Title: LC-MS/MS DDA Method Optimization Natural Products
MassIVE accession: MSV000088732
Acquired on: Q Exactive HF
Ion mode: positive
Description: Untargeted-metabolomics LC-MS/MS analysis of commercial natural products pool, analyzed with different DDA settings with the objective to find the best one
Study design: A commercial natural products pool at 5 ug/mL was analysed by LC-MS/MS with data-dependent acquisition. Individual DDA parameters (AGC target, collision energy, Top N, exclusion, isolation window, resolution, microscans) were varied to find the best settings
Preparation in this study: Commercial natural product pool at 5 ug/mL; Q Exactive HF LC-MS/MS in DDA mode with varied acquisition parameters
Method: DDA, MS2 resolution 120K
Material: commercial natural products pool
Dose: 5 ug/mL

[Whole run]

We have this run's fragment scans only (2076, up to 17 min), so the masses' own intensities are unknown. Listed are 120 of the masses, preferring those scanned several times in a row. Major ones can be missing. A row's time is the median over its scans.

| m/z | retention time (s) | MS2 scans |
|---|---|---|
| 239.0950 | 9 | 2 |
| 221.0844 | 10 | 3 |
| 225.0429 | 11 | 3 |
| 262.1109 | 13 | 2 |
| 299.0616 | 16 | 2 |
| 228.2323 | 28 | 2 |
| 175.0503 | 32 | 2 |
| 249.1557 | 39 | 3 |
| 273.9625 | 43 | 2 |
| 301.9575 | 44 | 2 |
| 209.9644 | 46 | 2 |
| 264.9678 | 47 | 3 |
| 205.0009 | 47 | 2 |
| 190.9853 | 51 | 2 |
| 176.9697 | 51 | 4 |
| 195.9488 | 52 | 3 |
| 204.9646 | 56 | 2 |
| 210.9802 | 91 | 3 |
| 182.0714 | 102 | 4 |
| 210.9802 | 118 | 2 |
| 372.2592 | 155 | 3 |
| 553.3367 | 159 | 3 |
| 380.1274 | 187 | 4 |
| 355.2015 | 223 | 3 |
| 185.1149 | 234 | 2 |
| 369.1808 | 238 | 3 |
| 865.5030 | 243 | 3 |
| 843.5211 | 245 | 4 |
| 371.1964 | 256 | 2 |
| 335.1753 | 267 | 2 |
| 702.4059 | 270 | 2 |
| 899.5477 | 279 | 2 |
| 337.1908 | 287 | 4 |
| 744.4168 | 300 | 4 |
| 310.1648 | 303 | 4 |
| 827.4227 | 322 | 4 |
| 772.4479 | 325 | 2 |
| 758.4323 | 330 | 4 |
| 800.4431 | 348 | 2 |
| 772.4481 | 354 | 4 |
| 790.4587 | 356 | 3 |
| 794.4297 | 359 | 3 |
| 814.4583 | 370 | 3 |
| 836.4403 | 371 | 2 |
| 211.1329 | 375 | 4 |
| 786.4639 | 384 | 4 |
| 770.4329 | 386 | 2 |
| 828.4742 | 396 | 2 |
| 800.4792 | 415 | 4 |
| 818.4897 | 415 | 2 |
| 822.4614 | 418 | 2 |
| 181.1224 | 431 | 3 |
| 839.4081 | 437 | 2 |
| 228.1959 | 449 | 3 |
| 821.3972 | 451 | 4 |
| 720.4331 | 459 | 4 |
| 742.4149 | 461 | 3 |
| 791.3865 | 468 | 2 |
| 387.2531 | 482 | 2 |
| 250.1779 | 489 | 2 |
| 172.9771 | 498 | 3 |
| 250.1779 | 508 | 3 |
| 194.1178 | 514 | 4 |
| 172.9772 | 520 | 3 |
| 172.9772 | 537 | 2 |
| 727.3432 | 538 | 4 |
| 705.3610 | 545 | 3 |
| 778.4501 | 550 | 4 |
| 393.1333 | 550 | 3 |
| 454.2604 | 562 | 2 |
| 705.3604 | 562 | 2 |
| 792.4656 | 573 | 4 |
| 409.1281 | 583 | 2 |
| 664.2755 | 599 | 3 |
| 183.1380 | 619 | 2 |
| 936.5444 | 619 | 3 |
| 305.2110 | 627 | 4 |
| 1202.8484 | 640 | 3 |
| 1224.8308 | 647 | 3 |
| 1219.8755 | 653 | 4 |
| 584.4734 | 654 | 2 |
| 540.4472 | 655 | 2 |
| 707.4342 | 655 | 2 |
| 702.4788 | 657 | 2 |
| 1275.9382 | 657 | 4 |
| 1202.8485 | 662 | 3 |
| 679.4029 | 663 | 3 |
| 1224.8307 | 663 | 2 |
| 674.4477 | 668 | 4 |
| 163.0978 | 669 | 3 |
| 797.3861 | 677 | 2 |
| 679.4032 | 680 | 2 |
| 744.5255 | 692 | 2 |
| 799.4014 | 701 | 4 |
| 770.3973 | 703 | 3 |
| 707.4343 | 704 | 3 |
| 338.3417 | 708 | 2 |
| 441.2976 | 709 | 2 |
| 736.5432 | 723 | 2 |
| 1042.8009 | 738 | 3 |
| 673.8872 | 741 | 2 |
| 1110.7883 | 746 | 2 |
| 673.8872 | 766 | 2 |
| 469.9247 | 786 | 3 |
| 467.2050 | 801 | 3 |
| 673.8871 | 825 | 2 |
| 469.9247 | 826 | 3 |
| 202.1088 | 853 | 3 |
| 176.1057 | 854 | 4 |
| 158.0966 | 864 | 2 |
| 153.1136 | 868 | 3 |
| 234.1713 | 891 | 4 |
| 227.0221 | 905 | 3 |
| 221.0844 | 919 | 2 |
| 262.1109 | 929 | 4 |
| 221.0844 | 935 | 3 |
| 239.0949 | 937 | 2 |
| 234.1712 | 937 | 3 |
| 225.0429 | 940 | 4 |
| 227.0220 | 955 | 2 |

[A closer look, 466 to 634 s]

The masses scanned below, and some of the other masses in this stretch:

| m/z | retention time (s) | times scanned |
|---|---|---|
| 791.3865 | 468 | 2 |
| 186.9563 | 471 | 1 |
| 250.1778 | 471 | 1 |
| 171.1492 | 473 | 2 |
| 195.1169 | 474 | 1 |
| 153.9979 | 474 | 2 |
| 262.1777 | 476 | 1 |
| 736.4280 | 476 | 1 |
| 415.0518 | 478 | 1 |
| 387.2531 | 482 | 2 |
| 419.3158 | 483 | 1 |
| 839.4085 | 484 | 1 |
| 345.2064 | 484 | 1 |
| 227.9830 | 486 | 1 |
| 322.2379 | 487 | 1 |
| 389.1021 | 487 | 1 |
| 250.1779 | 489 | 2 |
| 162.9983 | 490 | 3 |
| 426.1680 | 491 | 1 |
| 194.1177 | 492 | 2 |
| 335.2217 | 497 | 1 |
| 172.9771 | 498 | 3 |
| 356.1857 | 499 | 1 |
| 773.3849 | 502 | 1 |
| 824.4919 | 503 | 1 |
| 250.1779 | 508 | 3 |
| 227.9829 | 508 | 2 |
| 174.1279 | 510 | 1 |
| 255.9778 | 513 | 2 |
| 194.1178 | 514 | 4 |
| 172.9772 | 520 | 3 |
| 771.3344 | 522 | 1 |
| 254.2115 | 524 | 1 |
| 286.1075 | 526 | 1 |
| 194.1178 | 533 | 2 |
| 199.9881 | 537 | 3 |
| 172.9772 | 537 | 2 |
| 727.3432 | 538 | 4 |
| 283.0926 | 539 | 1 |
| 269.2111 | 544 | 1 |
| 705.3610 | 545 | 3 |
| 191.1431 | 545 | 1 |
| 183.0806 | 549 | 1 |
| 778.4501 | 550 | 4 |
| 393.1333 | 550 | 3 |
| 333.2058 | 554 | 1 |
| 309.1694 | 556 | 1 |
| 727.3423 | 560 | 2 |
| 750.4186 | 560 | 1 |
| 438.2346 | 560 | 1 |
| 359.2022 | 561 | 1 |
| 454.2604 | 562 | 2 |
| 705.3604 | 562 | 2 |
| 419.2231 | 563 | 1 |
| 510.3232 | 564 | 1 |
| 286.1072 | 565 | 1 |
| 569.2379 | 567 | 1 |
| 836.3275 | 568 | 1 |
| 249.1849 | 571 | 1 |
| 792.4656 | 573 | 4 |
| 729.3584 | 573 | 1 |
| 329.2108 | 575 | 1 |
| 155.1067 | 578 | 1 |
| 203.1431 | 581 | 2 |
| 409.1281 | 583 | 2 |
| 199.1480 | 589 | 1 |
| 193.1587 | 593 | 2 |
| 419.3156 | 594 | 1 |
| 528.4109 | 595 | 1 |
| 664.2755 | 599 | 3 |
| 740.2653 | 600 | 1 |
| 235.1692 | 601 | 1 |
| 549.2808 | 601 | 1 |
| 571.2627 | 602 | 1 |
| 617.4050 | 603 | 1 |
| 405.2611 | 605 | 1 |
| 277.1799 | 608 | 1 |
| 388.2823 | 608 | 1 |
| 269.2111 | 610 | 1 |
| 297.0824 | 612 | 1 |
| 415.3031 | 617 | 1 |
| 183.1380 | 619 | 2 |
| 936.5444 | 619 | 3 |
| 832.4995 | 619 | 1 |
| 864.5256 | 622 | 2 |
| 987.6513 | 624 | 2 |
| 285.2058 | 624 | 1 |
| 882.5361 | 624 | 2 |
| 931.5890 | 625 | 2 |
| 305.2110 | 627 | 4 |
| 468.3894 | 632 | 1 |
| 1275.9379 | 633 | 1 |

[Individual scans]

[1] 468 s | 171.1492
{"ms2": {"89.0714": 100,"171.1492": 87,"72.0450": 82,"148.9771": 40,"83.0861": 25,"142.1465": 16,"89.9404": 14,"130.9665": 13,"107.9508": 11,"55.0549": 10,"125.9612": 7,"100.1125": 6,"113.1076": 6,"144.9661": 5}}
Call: Fragments: 89.0714 C3H9N2O+, 83.0861 C6H11+, 72.0450 C3H6NO+, 55.0549 C4H7+. C9H19N2O+; most likely C9H18N2O as [M+H]+. No structure assigned. (p = 0.87).
Structure candidates for C9H18N2O [M+H]+, most likely first:
3-Cyclohexyl-1,1-dimethylurea, CN(C)C(=O)NC1CCCCC1: 49%
not listed: 51%

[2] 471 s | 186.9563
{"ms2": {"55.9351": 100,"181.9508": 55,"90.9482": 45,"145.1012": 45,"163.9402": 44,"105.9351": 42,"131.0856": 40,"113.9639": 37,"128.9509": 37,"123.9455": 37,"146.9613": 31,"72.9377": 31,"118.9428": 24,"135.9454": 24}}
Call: Reads as inorganic or metal-containing ion. (p = 0.80)

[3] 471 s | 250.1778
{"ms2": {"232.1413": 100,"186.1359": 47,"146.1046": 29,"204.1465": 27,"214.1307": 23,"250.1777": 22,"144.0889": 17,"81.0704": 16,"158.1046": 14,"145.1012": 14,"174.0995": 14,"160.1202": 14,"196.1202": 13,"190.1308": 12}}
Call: Composition C13H25NNaO2+; not identified further. Another ion of the same compound would help confirm this.

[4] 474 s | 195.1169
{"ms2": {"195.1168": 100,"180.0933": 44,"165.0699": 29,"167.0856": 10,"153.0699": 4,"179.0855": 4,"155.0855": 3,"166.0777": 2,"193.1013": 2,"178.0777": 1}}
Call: Assigned ions: 179.0855 C14H11+, 167.0856 C13H11+, 165.0699 C13H9+, 155.0855 C12H11+, 153.0699 C12H9+. Composition C15H15+; not identified further. (p = 1.00)

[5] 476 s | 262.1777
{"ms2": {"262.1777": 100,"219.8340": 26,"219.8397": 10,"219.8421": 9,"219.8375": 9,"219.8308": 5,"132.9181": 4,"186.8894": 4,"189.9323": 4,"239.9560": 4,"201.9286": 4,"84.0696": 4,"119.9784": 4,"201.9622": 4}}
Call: Composition C14H25NNaO2+; not identified further. Another ion of the same compound would help confirm this.

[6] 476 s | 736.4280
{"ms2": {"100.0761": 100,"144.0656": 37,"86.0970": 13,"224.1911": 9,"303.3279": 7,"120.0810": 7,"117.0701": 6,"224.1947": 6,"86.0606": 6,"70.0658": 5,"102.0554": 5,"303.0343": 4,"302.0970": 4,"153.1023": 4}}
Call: Peaks explained: 144.0656 C6H10NO3+, 120.0810 C8H10N+, 117.0701 C9H9+, 100.0761 C5H10NO+, 86.0970 C5H12N+, 86.0606 C4H8NO+. C40H58N5O8+; most likely C40H57N5O8 as [M+H]+. No structure assigned. (p = 0.92).
Structure candidates, most likely first:
CC(C)CC(NC(=O)C(CCc1ccccc1)NC(=O)C[N+]1([O-])CCOCC1)C(=O)NC(Cc1ccccc1)C(=O)NC(CC(C)C)C(=O)C1(C)CO1 as [M+H]+ (in silico): 12%
CC(C)CC(NC(=O)C(CCc1ccccc1)NC(=O)CN1CCOCC1)C(=O)NC(Cc1ccccc1)C(=O)NC(CC(C)C)C(=O)C1(CO)CO1 as [M+H]+: 4%
COC(=O)C=CC(CC(C)C)NC(=O)C(Cc1ccccc1)NC(=O)C(CC(C)C)NC(=O)C(CCc1ccccc1)NC(=O)C[N+]1([O-])CCOCC1 as [M+H]+ (in silico): 3%
CC(C)CC(NC(=O)C(CCc1ccccc1)NC(=O)C[N+]1([O-])CCOCC1)C(=O)NC(Cc1ccccc1)C(=O)NC(CC(C)C)C(=O)C(C)(O)CO as [M+H-H2O]+ (in silico): 3%
not listed: 78%

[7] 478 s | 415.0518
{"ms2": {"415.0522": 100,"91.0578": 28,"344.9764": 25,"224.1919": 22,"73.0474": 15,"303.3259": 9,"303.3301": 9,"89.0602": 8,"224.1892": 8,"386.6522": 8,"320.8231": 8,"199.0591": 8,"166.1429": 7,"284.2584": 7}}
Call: Low-mass fragments fit 89.0602 C4H9O2+. Possible markers: 89.0602 (polyethylene glycol unit).

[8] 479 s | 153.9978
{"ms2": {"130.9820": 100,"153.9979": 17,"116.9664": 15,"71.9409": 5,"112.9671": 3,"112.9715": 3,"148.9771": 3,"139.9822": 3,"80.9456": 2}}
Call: Reads as inorganic or metal-containing ion. (p = 0.80)

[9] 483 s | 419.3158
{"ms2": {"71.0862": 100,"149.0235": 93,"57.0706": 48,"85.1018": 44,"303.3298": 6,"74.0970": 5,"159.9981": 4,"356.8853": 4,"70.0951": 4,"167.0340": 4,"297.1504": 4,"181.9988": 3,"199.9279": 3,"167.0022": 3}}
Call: Fragment formulas: 149.0235 C8H5O3+, 71.0862 C5H11+. C26H43O4+; most likely C26H42O4 as [M+H]+. No structure assigned. (p = 0.96) Likely class: Benzene and substituted derivatives.

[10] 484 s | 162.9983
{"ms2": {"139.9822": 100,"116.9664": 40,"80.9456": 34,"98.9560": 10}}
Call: Reads as inorganic or metal-containing ion. (p = 0.80)

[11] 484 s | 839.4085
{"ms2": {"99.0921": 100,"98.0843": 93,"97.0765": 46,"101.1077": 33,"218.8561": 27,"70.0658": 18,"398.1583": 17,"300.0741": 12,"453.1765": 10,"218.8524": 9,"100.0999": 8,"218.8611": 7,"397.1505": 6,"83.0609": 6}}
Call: Assigned product ions: 101.1077 C5H13N2+, 99.0921 C5H11N2+, 97.0765 C5H9N2+. [M+H]+ of C43H58N4O13; a weak lead is COC1C=COC2(C)Oc3c(C)c(O)c4c(O)c(c(C=NN5CCN(C)CC5)c(O)c4c3C2=O)NC(=O)C(CO)=CC=CC(C)C(O)C(C)C(O)C(C)C(OC(C)=O)C1C or something close to it. (p = 0.52) Likely class: Naphthofurans.

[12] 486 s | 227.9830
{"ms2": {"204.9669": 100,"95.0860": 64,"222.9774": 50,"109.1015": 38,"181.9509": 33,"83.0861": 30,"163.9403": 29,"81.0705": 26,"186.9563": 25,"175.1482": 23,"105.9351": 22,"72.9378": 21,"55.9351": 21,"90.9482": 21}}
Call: Probably not a sample metabolite as such: iron adduct ion, FeC6H8N2O4+. (p = 0.78)

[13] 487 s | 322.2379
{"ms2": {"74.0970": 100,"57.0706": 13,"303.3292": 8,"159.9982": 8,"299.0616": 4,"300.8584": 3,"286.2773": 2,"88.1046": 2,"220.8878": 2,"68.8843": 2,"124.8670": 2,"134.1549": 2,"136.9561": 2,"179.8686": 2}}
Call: Composition C19H32NO3+; not identified further. A better scan would help confirm this. (p = 0.96)

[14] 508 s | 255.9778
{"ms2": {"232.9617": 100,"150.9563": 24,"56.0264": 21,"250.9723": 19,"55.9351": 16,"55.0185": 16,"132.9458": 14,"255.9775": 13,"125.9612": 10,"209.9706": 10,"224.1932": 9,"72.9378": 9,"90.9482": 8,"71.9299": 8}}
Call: Reads as inorganic or metal-containing ion. (p = 0.80)

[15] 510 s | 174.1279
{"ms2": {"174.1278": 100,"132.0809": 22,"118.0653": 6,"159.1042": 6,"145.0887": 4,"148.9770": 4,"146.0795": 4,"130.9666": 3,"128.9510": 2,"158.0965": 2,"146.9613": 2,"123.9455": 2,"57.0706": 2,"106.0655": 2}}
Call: Assigned ions: 158.0965 C11H12N+, 132.0809 C9H10N+, 118.0653 C8H8N+, 57.0706 C4H9+. [M+H]+ of C12H15N, probably 2,2,4-Trimethyl-1,2-dihydroquinoline, CC1=CC(C)(C)Nc2ccccc21. (p = 0.86). Likely class: Quinolines and derivatives.
Structure candidates for C12H15N [M+H]+, most likely first:
2,2,4-Trimethyl-1,2-dihydroquinoline, CC1=CC(C)(C)Nc2ccccc21: 86%
not listed: 14%

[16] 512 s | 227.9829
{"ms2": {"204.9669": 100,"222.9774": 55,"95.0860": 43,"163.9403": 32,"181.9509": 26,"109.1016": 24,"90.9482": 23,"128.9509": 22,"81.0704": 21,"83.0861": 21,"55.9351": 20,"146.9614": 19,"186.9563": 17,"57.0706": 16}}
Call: Probably not a sample metabolite as such: iron adduct ion, FeC6H8N2O4+. (p = 0.78)

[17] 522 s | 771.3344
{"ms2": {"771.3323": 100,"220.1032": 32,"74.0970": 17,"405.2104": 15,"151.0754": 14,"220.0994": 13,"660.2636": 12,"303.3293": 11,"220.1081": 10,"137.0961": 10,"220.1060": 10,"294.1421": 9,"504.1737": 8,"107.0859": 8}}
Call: Low-mass fragments fit 151.0754 C9H11O2+, 137.0961 C9H13O+, 107.0859 C8H11+.

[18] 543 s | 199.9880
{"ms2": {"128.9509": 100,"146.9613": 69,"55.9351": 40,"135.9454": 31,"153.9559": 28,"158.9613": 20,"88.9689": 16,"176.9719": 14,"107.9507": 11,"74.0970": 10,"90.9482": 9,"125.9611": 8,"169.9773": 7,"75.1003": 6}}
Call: Reads as inorganic or metal-containing ion. (p = 0.80)

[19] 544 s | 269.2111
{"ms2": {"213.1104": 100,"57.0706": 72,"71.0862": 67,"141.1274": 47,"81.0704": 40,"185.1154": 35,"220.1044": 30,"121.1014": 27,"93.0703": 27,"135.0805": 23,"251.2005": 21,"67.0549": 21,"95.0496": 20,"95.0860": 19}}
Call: Assigned ions: 71.0862 C5H11+, 57.0706 C4H9+. Composition C16H29O3+; not identified further. (p = 0.96)

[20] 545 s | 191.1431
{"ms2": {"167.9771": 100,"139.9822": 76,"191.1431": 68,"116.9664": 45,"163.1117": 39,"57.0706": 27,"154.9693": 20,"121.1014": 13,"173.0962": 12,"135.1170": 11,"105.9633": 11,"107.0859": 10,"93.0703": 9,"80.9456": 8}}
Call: Composition C13H19O+; not identified further. A better scan would help confirm this. Some main peaks are unassigned, so the spectrum may be mixed.

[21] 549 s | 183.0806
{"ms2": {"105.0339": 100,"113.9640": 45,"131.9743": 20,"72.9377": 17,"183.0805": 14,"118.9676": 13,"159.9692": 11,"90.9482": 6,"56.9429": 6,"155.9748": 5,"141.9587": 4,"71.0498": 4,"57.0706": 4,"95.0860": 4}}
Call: [M+H]+ of C13H10O, probably Benzophenone, O=C(c1ccccc1)c1ccccc1.

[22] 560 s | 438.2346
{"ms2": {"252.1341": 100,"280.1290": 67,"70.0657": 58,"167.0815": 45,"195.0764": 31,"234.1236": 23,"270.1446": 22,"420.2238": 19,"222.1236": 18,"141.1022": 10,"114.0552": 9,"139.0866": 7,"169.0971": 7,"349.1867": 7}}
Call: C20H32N5O6+; most likely C20H31N5O6 as [M+H]+. No structure assigned. (p = 0.79).
Structure candidates for C20H31N5O6 [M+H]+, most likely first:
CC1NC(=O)C(C)N(C)C(=O)C2CCCN2C(=O)C(N)COC(=O)C2CCCN2C1=O: 23%
not listed: 77%

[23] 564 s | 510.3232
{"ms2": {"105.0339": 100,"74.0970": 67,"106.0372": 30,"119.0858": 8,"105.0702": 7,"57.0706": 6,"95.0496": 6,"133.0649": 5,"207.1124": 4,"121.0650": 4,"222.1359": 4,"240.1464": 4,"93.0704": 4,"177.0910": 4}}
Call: Low-mass fragments fit 119.0858 C9H11+, 105.0702 C8H9+, 95.0496 C6H7O+.

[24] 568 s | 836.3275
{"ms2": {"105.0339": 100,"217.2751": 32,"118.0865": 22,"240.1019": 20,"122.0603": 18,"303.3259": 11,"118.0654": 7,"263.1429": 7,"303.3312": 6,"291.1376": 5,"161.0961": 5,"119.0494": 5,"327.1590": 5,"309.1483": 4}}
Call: Fragment formulas: 240.1019 C15H14NO2+, 118.0865 C5H12NO2+, 105.0339 C7H5O+. C47H50NO13+; most likely C47H49NO13 as [M+H]+. No structure assigned. (p = 0.82).
Structure candidates, most likely first:
Taxol, CC(=O)OC1=C2C(C)C(OC(=O)C(O)C(NC(=O)c3ccccc3)c3ccccc3)CC(O)(C(OC(=O)c3ccccc3)C3C4(OC(C)=O)COC4CC(O)C3(C)C1=O)C2(C)C as [M+H-H2O]+: 15%
C=C(C)C12CC(OC(=O)C(O)C(NC(=O)c3ccccc3)c3ccccc3)C(C)=C1C(OC(C)=O)C(=O)C1(C)C(O)CC3OCC3(OC(C)=O)C1C2OC(=O)c1ccccc1 as [M+H]+: 6%
CC(=O)OC1C(=O)C23CC2CC2OCC2(OC(C)=O)C3C(OC(=O)c2ccccc2)C2(O)CC(OC(=O)C(O)C(NC(=O)c3ccccc3)c3ccccc3)C(C)=C1C2(C)C as [M+H]+: 5%
CC(=O)OC1C(=O)C2(C)C(O)CC3OCC3(OC(C)=O)C2C(CC(=O)c2ccccc2)C2(O)CC3(OC(=O)C(O)C(NC(=O)c4ccccc4)c4ccccc4)C(C)=C1C32C as [M+H]+: 4%
not listed: 70%

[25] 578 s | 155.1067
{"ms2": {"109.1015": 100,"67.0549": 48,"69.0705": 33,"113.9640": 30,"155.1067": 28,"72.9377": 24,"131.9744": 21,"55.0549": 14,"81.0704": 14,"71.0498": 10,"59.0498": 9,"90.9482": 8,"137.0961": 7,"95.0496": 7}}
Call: Assigned ions: 109.1015 C8H13+, 81.0704 C6H9+, 71.0498 C4H7O+, 69.0705 C5H9+, 67.0549 C5H7+, 55.0549 C4H7+. C9H15O2+; most likely C9H14O2 as [M+H]+. No structure assigned. (p = 0.89)

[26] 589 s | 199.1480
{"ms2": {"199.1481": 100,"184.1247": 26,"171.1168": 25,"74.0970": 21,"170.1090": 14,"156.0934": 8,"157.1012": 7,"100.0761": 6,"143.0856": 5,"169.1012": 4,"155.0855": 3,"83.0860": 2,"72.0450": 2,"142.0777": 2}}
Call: Composition C15H19+; not identified further. A better scan would help confirm this. (p = 0.98)

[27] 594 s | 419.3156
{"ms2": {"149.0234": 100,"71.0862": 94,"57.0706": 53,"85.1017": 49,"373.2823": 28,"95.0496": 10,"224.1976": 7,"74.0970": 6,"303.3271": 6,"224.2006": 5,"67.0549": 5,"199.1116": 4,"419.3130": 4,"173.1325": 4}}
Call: Assigned ions: 149.0234 C8H5O3+, 71.0862 C5H11+, 57.0706 C4H9+. C26H43O4+; most likely C26H42O4 as [M+H]+. No structure assigned. (p = 0.94) Likely class: Benzene and substituted derivatives.

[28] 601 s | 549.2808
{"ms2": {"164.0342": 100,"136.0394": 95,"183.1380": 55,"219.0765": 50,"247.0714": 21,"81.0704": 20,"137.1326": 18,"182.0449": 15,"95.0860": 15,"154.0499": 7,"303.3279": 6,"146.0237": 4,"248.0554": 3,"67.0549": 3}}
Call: Fragment formulas: 164.0342 C8H6NO3+, 136.0394 C7H6NO2+. Antimycin A, C28H40N2O9, [M+H]+, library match (level 2). SMILES CCCCCCC1C(=O)OC(C)C(NC(=O)c2cccc(NC=O)c2O)C(=O)OC(C)C1OC(=O)CC(C)C. (Carboxylic acids and derivatives)

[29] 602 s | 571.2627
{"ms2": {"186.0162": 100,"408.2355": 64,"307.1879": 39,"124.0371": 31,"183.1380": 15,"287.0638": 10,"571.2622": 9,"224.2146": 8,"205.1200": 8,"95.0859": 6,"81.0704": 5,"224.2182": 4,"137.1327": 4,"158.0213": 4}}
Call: Appears at about the same time as scan 28, and together they fit one molecule, C28H40N2O9, as [M+H]+ there and [M+Na]+ here. Peaks explained: 408.2355 C20H35NNaO6+, 307.1879 C16H28NaO4+, 287.0638 C12H12N2NaO5+, 186.0162 C8H5NNaO3+, 183.1380 C11H19O2+, 124.0371 C4H7NNaO2+. Tentatively Antimycin A, CCCCCCC1C(=O)OC(C)C(NC(=O)c2cccc(NC=O)c2O)C(=O)OC(C)C1OC(=O)CC(C)C (C28H40N2O9, [M+Na]+). (p = 0.63). Likely class: Benzene and substituted derivatives.
Structure candidates for C28H40N2O9 [M+Na]+, most likely first:
Antimycin A, CCCCCCC1C(=O)OC(C)C(NC(=O)c2cccc(NC=O)c2O)C(=O)OC(C)C1OC(=O)CC(C)C: 63%
Antimycin A1a, CCCCCCC1C(=O)OC(C)C(NC(=O)c2cccc(NC=O)c2O)C(=O)OC(C)C1OC(=O)C(C)CC: 14%
CCCCCCC1C(=O)OC(C)C(NC(=O)c2cccc(NC=O)c2O)C(=O)OC(C)C1C(C)(CC)C(=O)O: 3%
not listed: 20%

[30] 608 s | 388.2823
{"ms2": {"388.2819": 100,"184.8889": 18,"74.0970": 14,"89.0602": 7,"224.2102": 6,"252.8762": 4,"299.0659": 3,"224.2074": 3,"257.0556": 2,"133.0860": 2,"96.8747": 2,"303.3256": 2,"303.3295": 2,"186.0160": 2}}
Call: Low-mass fragments fit 133.0860 C6H13O3+, 89.0602 C4H9O2+. Possible markers: 89.0602 (polyethylene glycol unit).

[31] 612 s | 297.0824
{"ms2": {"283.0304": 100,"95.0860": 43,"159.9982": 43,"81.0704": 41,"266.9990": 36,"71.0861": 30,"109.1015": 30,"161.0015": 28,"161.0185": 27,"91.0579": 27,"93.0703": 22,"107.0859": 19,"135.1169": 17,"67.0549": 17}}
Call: Reads as siloxane background ion. A better scan would help confirm this. (p = 0.93)

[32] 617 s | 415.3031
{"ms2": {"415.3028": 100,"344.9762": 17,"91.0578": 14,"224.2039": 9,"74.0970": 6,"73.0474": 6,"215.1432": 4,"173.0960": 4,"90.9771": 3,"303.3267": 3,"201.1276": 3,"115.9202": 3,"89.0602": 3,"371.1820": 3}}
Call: Low-mass fragments fit 89.0602 C4H9O2+. Possible markers: 89.0602 (polyethylene glycol unit).

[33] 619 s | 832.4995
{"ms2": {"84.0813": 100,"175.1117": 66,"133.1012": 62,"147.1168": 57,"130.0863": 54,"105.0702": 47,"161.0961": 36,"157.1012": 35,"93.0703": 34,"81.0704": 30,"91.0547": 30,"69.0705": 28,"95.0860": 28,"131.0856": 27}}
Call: Low-mass fragments fit 147.1168 C11H15+, 133.1012 C10H13+, 130.0863 C6H12NO2+, 105.0702 C8H9+, 84.0813 C5H10N+. Possible markers: 84.0813 (lysine or pipecolate immonium).

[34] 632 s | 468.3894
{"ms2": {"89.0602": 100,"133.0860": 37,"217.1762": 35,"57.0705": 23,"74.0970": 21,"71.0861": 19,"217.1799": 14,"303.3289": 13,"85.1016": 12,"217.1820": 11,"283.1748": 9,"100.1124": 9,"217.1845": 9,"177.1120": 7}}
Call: Peaks explained: 283.1748 C12H27O7+, 217.1799 C12H25O3+, 85.1016 C6H13+, 71.0861 C5H11+, 57.0705 C4H9+. Best ion formula, uncertain: C24H54NO7+. (p = 0.56)

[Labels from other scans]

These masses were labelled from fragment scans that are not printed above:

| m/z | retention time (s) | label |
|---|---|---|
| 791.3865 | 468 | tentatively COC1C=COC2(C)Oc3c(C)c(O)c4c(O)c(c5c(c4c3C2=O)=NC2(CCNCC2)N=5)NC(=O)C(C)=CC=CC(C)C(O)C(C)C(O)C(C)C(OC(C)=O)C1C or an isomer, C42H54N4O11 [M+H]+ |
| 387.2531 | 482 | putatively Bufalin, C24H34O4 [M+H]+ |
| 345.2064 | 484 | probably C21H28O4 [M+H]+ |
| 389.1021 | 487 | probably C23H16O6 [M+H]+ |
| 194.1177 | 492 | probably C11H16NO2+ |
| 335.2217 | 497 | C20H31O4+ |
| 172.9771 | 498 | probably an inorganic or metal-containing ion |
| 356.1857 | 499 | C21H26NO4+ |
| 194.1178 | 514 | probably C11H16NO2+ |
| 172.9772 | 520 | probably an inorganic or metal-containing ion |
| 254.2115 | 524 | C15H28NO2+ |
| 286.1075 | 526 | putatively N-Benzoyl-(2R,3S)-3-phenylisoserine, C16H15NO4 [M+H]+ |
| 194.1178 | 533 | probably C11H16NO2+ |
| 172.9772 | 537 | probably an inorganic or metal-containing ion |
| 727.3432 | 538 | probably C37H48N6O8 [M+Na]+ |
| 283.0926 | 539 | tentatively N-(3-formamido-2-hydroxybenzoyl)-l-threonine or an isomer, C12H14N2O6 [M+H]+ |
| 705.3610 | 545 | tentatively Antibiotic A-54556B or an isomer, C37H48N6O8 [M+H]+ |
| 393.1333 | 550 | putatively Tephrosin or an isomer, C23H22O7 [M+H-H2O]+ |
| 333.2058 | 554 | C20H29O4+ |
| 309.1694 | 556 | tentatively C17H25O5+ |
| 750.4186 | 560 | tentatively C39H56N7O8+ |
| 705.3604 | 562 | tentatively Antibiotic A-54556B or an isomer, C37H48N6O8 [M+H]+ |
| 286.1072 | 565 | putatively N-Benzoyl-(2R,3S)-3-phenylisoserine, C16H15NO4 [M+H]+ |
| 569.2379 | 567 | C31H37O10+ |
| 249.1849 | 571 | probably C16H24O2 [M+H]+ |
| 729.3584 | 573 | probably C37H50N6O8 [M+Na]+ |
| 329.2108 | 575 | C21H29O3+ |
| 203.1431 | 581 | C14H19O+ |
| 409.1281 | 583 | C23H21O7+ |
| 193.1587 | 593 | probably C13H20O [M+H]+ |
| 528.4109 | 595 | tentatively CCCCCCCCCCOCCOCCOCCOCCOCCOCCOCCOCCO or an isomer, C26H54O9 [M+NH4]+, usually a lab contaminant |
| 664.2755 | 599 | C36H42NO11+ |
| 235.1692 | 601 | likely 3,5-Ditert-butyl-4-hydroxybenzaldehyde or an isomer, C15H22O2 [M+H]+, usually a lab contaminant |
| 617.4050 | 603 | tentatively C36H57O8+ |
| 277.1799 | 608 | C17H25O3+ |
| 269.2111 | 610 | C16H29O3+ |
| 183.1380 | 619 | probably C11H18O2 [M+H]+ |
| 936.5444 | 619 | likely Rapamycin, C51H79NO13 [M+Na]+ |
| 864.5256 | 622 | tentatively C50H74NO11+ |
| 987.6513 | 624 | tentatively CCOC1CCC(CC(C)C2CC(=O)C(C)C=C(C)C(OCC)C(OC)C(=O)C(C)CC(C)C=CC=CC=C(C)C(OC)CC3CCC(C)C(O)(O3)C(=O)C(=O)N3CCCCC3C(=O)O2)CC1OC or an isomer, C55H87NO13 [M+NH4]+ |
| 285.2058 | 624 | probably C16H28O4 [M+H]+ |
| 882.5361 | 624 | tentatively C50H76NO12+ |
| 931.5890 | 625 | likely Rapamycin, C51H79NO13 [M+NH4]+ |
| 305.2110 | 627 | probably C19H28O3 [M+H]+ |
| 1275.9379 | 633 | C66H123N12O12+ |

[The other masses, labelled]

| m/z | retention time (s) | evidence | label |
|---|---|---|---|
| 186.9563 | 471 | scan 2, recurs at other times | probably an inorganic or metal-containing ion (perhaps background, or a peak's tail) |
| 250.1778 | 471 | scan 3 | probably C13H25NNaO2+ |
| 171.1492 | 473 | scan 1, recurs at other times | probably C9H18N2O [M+H]+ (perhaps background, or a peak's tail) |
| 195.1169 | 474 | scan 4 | C15H15+ |
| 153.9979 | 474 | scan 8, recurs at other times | probably an inorganic or metal-containing ion (perhaps background, or a peak's tail) |
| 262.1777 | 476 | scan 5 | probably C14H25NNaO2+ |
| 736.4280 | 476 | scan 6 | probably C40H57N5O8 [M+H]+ |
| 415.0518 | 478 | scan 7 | unknown |
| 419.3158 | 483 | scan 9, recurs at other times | probably C26H42O4 [M+H]+ (perhaps background, or a peak's tail) |
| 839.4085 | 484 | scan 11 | tentatively COC1C=COC2(C)Oc3c(C)c(O)c4c(O)c(c(C=NN5CCN(C)CC5)c(O)c4c3C2=O)NC(=O)C(CO)=CC=CC(C)C(O)C(C)C(O)C(C)C(OC(C)=O)C1C or an isomer, C43H58N4O13 [M+H]+ |
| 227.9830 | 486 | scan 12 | probably an iron adduct ion |
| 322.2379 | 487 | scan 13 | probably C19H32NO3+ |
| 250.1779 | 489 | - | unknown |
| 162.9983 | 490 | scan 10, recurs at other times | probably an inorganic or metal-containing ion (perhaps background, or a peak's tail) |
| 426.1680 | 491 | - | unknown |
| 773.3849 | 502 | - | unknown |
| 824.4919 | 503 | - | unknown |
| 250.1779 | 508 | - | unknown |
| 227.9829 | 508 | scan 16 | probably an iron adduct ion |
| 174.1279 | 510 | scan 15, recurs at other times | likely 2,2,4-Trimethyl-1,2-dihydroquinoline, C12H15N [M+H]+, usually a lab contaminant (perhaps background, or a peak's tail) |
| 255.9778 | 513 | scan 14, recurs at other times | probably an inorganic or metal-containing ion (perhaps background, or a peak's tail) |
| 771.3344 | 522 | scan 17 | unknown |
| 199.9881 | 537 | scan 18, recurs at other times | probably an inorganic or metal-containing ion (perhaps background, or a peak's tail) |
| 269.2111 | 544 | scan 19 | C16H29O3+ |
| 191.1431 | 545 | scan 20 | probably C13H19O+ (the spectrum may be mixed) |
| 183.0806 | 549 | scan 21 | likely Benzophenone, C13H10O [M+H]+, usually a lab contaminant |
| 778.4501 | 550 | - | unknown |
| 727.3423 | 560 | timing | probably [M+Na]+ of the molecule that gives 705.3604 (tentatively Antibiotic A-54556B or an isomer) |
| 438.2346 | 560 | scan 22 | probably C20H31N5O6 [M+H]+ |
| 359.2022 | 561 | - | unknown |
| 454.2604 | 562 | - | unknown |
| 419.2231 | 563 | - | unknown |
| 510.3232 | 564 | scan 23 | unknown |
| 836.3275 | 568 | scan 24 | probably C47H49NO13 [M+H]+ |
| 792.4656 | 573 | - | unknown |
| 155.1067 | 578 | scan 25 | probably C9H14O2 [M+H]+ |
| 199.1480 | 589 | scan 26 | probably C15H19+ |
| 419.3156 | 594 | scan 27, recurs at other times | probably C26H42O4 [M+H]+ (perhaps background, or a peak's tail) |
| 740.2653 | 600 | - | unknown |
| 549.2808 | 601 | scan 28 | putatively Antimycin A, C28H40N2O9 [M+H]+ |
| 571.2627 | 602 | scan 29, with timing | probably [M+Na]+ of the molecule that gives 549.2808 (putatively Antimycin A) |
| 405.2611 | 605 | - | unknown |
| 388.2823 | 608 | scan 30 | unknown |
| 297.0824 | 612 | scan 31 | probably a siloxane background ion |
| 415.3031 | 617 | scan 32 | unknown |
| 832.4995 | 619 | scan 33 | unknown |
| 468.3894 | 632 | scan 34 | tentatively C24H54NO7+ |

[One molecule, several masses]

- At 562 s, 2 masses probably come from one molecule, tentatively Antibiotic A-54556B or an isomer (C37H48N6O8): 705.3604 [M+H]+ and 727.3423 [M+Na]+.
- At 601 s, 2 masses probably come from one molecule, putatively Antimycin A (C28H40N2O9): 549.2808 [M+H]+ and 571.2627 [M+Na]+.